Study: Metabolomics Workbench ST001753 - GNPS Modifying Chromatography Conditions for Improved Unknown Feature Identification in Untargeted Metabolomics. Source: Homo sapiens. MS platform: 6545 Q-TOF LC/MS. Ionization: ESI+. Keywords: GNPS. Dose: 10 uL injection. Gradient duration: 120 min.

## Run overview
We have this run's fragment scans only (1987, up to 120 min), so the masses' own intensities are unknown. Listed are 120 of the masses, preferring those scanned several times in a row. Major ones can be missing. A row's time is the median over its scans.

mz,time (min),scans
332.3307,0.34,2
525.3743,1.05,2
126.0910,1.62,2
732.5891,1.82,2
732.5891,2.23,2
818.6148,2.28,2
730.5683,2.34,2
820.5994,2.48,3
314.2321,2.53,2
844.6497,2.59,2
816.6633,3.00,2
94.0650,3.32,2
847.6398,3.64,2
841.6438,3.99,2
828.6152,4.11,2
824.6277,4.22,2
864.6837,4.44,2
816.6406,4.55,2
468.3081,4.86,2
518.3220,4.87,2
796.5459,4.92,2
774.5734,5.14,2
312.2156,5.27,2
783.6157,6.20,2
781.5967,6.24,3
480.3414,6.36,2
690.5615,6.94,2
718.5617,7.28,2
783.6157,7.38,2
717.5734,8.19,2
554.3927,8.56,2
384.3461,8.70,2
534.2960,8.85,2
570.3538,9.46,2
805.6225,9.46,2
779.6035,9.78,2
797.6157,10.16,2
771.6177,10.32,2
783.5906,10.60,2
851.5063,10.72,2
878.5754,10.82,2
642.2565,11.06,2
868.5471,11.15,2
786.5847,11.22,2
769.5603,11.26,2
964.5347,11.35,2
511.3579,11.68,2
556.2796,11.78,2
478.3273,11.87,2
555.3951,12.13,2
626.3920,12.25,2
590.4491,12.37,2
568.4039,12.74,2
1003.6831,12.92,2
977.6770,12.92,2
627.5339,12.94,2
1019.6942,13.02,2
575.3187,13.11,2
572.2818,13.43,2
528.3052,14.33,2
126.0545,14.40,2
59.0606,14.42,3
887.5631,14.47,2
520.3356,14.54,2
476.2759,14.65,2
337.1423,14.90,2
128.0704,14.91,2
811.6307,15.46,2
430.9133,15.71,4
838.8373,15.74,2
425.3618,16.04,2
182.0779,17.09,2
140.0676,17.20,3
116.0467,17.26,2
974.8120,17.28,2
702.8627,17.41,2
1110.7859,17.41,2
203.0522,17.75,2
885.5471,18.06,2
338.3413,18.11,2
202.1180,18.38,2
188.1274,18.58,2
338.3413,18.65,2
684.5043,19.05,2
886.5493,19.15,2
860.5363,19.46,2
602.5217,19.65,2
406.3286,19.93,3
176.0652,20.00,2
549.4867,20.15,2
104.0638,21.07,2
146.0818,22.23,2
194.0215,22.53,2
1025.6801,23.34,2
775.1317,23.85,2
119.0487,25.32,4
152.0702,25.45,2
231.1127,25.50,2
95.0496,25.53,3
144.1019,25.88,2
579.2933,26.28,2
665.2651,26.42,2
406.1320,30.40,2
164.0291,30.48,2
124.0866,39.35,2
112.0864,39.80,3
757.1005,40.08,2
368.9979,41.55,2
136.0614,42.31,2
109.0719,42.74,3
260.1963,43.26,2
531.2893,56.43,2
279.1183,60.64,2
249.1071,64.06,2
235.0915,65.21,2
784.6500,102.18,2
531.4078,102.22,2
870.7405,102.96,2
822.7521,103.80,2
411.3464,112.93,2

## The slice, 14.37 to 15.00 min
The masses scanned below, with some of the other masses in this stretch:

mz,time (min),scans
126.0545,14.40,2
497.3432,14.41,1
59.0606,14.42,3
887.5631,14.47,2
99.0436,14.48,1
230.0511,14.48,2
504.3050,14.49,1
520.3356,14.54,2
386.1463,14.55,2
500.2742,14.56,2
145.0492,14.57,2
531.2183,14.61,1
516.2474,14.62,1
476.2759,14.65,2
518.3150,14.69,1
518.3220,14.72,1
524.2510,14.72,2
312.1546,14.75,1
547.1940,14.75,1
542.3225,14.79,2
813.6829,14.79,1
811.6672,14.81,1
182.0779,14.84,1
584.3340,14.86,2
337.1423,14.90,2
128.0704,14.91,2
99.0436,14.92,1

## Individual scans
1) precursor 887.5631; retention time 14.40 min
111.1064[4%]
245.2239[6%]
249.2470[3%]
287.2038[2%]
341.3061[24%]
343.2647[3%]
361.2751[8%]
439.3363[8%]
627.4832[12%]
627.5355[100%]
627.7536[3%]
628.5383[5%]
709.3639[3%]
C47H84O13P+; most likely C47H83O13P as [M+H]+. No structure assigned. Estimated probability 0.88. Likely class: Glycerophospholipids.
Fragment ions:
  341.3061 C21H41O3+
  361.2751 C23H37O3+
  627.4832 C36H67O8+
  627.5355 C41H71O4+

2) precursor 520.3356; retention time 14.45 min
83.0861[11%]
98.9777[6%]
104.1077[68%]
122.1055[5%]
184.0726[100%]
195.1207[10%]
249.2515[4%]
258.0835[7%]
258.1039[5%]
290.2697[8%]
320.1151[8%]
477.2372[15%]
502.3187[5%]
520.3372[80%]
[M+H]+ of LPC 18:2, C26H50NO7P (rule-based lipid annotation). The chain is known only by its carbons and double bonds.
Fragment ions:
  83.0861 C6H11+
  104.1077 C5H14NO+
  184.0726 C5H15NO4P+
  290.2697 C16H36NO3+
  520.3372 C26H51NO7P+ (precursor)

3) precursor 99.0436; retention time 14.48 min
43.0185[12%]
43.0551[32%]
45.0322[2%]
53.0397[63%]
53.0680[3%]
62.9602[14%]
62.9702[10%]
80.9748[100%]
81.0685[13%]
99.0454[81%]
The ion is C5H7O2+. A better scan would help confirm this.

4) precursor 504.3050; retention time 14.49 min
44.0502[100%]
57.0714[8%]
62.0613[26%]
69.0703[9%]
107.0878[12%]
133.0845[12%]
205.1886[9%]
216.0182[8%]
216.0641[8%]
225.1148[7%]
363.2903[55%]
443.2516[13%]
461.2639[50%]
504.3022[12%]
Tentative composition C23H48NNaO7P+. A better scan would help confirm this. Estimated probability 0.73.
Fragment ions:
  44.0502 C2H6N+
  69.0703 C5H9+
  443.2516 C21H41NaO6P+
  461.2639 C21H43NaO7P+
  504.3022 C23H48NNaO7P+ (precursor)

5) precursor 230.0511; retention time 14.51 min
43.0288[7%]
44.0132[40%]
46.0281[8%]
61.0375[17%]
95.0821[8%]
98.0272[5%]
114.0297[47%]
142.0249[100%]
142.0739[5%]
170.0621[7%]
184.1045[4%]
Formula C6H7N5O5 ([M+H]+), rings plus double bonds: 6. No structure assigned.
Fragment ions:
  44.0132 CH2NO+
  46.0281 CH4NO+
  114.0297 C3H4N3O2+
  142.0249 C4H4N3O3+

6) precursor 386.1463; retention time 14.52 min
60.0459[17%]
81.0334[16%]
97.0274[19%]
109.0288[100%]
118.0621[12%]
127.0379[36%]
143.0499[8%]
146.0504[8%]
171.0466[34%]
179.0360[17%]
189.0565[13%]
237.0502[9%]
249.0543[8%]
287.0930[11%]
By mass alone: 109.0288 C6H5O2+. Formula: undetermined. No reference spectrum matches.

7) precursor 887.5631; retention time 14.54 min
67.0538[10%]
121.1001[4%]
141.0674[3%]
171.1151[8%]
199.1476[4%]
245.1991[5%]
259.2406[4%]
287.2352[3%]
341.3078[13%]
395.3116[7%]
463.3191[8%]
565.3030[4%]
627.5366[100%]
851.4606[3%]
C47H84O13P+; most likely C47H83O13P as [M+H]+. No structure assigned. Estimated probability 0.94. Likely class: Glycerophospholipids.
Fragment ions:
  67.0538 C5H7+
  121.1001 C9H13+
  259.2406 C19H31+
  565.3030 C30H45O10+
  627.5366 C41H71O4+

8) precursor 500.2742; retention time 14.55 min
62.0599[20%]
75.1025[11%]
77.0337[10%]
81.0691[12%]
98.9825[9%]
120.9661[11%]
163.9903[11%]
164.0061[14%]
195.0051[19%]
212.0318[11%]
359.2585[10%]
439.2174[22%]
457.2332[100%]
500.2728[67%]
Probably LPE 18:2, C23H44NO7P, as [M+Na]+. Estimated probability 0.75.
Fragment ions:
  62.0599 C2H8NO+
  81.0691 C6H9+
  457.2332 C21H39NaO7P+
  500.2728 C23H44NNaO7P+ (precursor)

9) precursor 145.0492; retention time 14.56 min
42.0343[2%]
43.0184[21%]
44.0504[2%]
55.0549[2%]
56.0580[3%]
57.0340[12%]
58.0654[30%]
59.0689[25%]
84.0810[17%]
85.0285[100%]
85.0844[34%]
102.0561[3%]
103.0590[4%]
Mass differences fit C2H4O2 to 85.0285. By mass alone: 85.0285 C4H5O2+, 57.0340 C3H5O+, 43.0184 C2H3O+. Formula: undetermined. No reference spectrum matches.

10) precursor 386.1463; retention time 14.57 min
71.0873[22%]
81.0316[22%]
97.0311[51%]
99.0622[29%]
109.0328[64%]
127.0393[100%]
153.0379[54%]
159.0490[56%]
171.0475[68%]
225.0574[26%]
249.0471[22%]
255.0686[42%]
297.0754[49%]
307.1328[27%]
By mass alone: 127.0393 C6H7O3+. Formula: undetermined. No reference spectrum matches.

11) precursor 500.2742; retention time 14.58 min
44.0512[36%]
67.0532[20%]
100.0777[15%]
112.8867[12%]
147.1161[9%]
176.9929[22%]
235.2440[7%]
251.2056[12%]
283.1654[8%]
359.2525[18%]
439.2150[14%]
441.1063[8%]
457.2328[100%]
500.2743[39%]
Probably LPE 18:2, C23H44NO7P, as [M+Na]+. Estimated probability 0.75.
Fragment ions:
  67.0532 C5H7+
  147.1161 C11H15+
  176.9929 C3H7NaO5P+
  283.1654 C12H28O5P+
  457.2328 C21H39NaO7P+
  500.2743 C23H44NNaO7P+ (precursor)

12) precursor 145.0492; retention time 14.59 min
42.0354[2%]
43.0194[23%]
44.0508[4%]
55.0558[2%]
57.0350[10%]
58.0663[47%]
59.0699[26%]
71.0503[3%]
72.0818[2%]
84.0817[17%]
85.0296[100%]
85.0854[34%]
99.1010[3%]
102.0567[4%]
Mass differences fit C2H4O2 to 85.0296. Formula: undetermined. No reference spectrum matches.

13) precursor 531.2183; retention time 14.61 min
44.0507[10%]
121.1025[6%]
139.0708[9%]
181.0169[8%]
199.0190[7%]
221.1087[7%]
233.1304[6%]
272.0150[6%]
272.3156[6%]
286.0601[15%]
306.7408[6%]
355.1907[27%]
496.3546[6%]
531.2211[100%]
Tentative composition C26H36NaO10+.

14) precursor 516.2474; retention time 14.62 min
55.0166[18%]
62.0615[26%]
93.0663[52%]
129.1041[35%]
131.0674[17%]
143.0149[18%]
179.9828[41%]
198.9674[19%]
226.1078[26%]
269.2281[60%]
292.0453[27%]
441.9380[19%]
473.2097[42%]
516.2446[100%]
Elutes with scan 8, and together they fit one molecule, C23H44NO7P, as [M+Na]+ there and [M+K]+ here. So this ion is probably C23H44KNO7P+.

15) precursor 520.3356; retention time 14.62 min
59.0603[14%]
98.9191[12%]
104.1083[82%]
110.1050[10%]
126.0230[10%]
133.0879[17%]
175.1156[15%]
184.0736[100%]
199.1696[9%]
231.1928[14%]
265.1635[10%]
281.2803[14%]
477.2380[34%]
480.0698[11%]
LPC 18:2, C26H50NO7P, [M+H]+; lysophosphatidylcholine by its class-specific fragments.
Fragment ions:
  184.0736 C5H15NO4P+
  199.1696 C12H23O2+

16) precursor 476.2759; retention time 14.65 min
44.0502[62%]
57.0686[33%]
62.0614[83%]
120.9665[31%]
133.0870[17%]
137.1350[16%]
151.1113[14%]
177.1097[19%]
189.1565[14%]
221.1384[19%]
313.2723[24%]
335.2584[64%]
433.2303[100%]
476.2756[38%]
Level 3: LPE 18:3 | C23H42NO7P | [M+H]+.
Fragment ions:
  44.0502 C2H6N+
  151.1113 C10H15O+
  313.2723 C19H37O3+
  335.2584 C21H35O3+
  476.2756 C23H43NO7P+ (precursor)

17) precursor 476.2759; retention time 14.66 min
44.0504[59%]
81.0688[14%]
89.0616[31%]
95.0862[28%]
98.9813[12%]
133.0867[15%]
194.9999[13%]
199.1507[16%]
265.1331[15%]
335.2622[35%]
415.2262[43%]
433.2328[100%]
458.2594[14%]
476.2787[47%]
By mass alone: 133.0867 C6H13O3+, 95.0862 C7H11+, 44.0504 C2H6N+. Formula: undetermined. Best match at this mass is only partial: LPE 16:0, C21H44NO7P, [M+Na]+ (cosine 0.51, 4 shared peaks).

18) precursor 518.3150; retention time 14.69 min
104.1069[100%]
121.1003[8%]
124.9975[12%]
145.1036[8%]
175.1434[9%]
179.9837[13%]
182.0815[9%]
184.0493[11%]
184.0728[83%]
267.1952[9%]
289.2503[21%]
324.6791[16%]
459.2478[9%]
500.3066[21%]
Mass differences fit H2O to 500.3066. By mass alone: 104.1069 C5H14NO+. Formula: undetermined. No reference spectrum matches.

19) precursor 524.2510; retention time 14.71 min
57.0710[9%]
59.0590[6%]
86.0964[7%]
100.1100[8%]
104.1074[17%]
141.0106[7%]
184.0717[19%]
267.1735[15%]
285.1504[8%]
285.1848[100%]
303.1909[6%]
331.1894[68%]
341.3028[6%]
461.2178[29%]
C26H38NO10+; most likely C26H34O10 as [M+NH4]+. No structure assigned. Estimated probability 0.92.
Fragment ions:
  267.1735 C19H23O+
  285.1848 C19H25O2+
  331.1894 C20H27O4+
  461.2178 C25H33O8+

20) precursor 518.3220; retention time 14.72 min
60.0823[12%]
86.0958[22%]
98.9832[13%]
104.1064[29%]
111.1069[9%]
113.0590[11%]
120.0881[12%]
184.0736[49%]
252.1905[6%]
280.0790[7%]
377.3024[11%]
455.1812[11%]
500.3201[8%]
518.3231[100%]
The ion is C26H49NO7P+. Estimated probability 0.97. Likely class: Glycerophospholipids.
Fragment ions:
  86.0958 C5H12N+
  98.9832 H4O4P+
  104.1064 C5H14NO+
  113.0590 C6H9O2+
  184.0736 C5H15NO4P+
  377.3024 C24H41O3+
  518.3231 C26H49NO7P+ (precursor)

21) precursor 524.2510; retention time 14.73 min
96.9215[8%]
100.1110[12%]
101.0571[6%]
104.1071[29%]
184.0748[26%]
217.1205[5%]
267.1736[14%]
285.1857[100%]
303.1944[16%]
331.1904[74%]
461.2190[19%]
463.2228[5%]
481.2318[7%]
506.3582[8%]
The ion is C26H38NO10+. Estimated probability 0.98.
Fragment ions:
  184.0748 C12H10NO+
  267.1736 C19H23O+
  285.1857 C19H25O2+
  303.1944 C19H27O3+
  331.1904 C20H27O4+
  461.2190 C25H33O8+

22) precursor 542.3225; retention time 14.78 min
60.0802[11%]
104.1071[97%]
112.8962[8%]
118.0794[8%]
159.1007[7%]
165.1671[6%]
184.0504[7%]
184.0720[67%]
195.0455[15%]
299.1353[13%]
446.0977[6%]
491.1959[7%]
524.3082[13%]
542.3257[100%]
Lipid: LPC 20:5 (C28H48NO7P, [M+H]+).
Fragment ions:
  60.0802 C3H10N+
  104.1071 C5H14NO+
  159.1007 C8H15O3+
  184.0720 C5H15NO4P+
  542.3257 C28H49NO7P+ (precursor)

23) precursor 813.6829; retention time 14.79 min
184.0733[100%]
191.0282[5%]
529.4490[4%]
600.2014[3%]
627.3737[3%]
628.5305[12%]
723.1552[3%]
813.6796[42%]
[M+H]+ of SM 42:2;O2, C47H93N2O6P (rule-based lipid annotation).
Fragment ions:
  184.0733 C5H15NO4P+
  813.6796 C47H94N2O6P+ (precursor)

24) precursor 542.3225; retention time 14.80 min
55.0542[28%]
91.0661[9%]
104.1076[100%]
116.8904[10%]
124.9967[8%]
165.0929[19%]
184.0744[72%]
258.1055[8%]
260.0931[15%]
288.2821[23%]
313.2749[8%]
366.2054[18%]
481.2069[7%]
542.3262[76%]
Lipid: LPC 20:5 (C28H48NO7P, [M+H]+).
Fragment ions:
  55.0542 C4H7+
  104.1076 C5H14NO+
  184.0744 C5H15NO4P+
  260.0931 C14H14NO4+
  313.2749 C19H37O3+
  366.2054 C16H33NO6P+
  542.3262 C28H49NO7P+ (precursor)

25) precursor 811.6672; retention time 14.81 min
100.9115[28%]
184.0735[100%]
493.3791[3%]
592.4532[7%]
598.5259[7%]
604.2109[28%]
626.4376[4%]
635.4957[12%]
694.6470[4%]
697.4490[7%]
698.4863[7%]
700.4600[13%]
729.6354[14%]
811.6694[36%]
Level 3: SM 42:3;O2 | C47H91N2O6P | [M+H]+. Sum composition; the individual chains are not resolved.
Fragment ions:
  184.0735 C5H15NO4P+
  811.6694 C47H92N2O6P+ (precursor)

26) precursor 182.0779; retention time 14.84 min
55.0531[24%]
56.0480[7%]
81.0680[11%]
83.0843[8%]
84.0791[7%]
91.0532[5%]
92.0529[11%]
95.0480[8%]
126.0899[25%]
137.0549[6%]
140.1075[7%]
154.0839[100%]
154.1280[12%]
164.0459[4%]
Mass differences fit CO to 154.0839. Formula: undetermined. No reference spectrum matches.

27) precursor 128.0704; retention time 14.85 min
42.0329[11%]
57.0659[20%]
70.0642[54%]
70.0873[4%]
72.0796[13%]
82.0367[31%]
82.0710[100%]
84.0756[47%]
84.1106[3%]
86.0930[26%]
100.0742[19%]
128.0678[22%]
Tentative composition C6H10NO2+. Some main peaks are unassigned, so the spectrum may be mixed.

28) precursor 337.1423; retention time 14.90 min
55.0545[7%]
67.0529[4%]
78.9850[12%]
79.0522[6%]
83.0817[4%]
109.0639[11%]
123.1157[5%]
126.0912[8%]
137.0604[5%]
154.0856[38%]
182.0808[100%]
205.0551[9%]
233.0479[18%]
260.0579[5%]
Tentative composition C13H25N2O6S+. Estimated probability 0.74.
Fragment ions:
  55.0545 C4H7+
  78.9850 CH3O2S+
  109.0639 C7H9O+
  123.1157 C9H15+
  126.0912 C7H12NO+
  137.0604 C8H9O2+
  154.0856 C8H12NO2+
  182.0808 C9H12NO3+
  233.0479 C9H13O5S+
  260.0579 C10H14NO5S+

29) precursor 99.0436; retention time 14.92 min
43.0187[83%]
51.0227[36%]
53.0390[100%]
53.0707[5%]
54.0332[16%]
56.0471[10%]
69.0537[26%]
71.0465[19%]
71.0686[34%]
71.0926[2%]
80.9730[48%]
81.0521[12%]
C5H7O2+; most likely C5H6O2 as [M+H]+. No structure assigned. Estimated probability 0.90.
Fragment ions:
  43.0187 C2H3O+
  51.0227 C4H3+
  53.0390 C4H5+

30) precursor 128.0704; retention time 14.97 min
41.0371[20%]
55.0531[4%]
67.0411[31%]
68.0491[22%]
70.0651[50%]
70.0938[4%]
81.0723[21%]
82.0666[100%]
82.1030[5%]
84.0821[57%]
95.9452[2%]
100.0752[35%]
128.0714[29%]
The ion is C6H10NO2+. A better scan would help confirm this.

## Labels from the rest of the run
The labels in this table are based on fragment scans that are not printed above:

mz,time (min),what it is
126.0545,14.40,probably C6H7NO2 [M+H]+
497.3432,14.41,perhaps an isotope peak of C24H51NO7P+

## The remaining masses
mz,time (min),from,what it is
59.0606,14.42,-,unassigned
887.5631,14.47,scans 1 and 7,probably C47H83O13P [M+H]+
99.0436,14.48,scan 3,probably C5H7O2+
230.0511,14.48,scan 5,probably C6H7N5O5 [M+H]+
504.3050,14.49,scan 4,tentatively C23H48NNaO7P+
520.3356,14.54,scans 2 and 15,"LPC 18:2, C26H50NO7P [M+H]+"
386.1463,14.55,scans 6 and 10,unassigned
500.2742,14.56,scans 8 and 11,"likely LPE 18:2, C23H44NO7P [M+Na]+"
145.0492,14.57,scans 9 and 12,unassigned
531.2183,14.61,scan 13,tentatively C26H36NaO10+
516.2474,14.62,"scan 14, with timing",probably [M+K]+ of the molecule that gives 500.2742 (likely LPE 18:2)
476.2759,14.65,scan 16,"LPE 18:3, C23H42NO7P [M+H]+"
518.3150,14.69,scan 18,unassigned
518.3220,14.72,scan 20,C26H49NO7P+
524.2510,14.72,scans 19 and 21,probably C26H34O10 [M+NH4]+
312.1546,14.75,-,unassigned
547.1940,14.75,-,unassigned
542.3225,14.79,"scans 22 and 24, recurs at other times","LPC 20:5, C28H48NO7P [M+H]+ (perhaps background, or a peak's tail)"
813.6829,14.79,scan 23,"SM 42:2;O2, C47H93N2O6P [M+H]+"
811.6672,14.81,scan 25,"SM 42:3;O2, C47H91N2O6P [M+H]+"
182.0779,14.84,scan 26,unassigned
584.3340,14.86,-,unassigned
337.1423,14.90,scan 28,tentatively C13H25N2O6S+
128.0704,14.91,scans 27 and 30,tentatively C6H10NO2+ (the spectrum may be mixed)
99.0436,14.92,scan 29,probably C5H6O2 [M+H]+

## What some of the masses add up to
- At 14.56 min, 2 masses probably come from one molecule, likely LPE 18:2 (C23H44NO7P): 500.2742 [M+Na]+ and 516.2474 [M+K]+.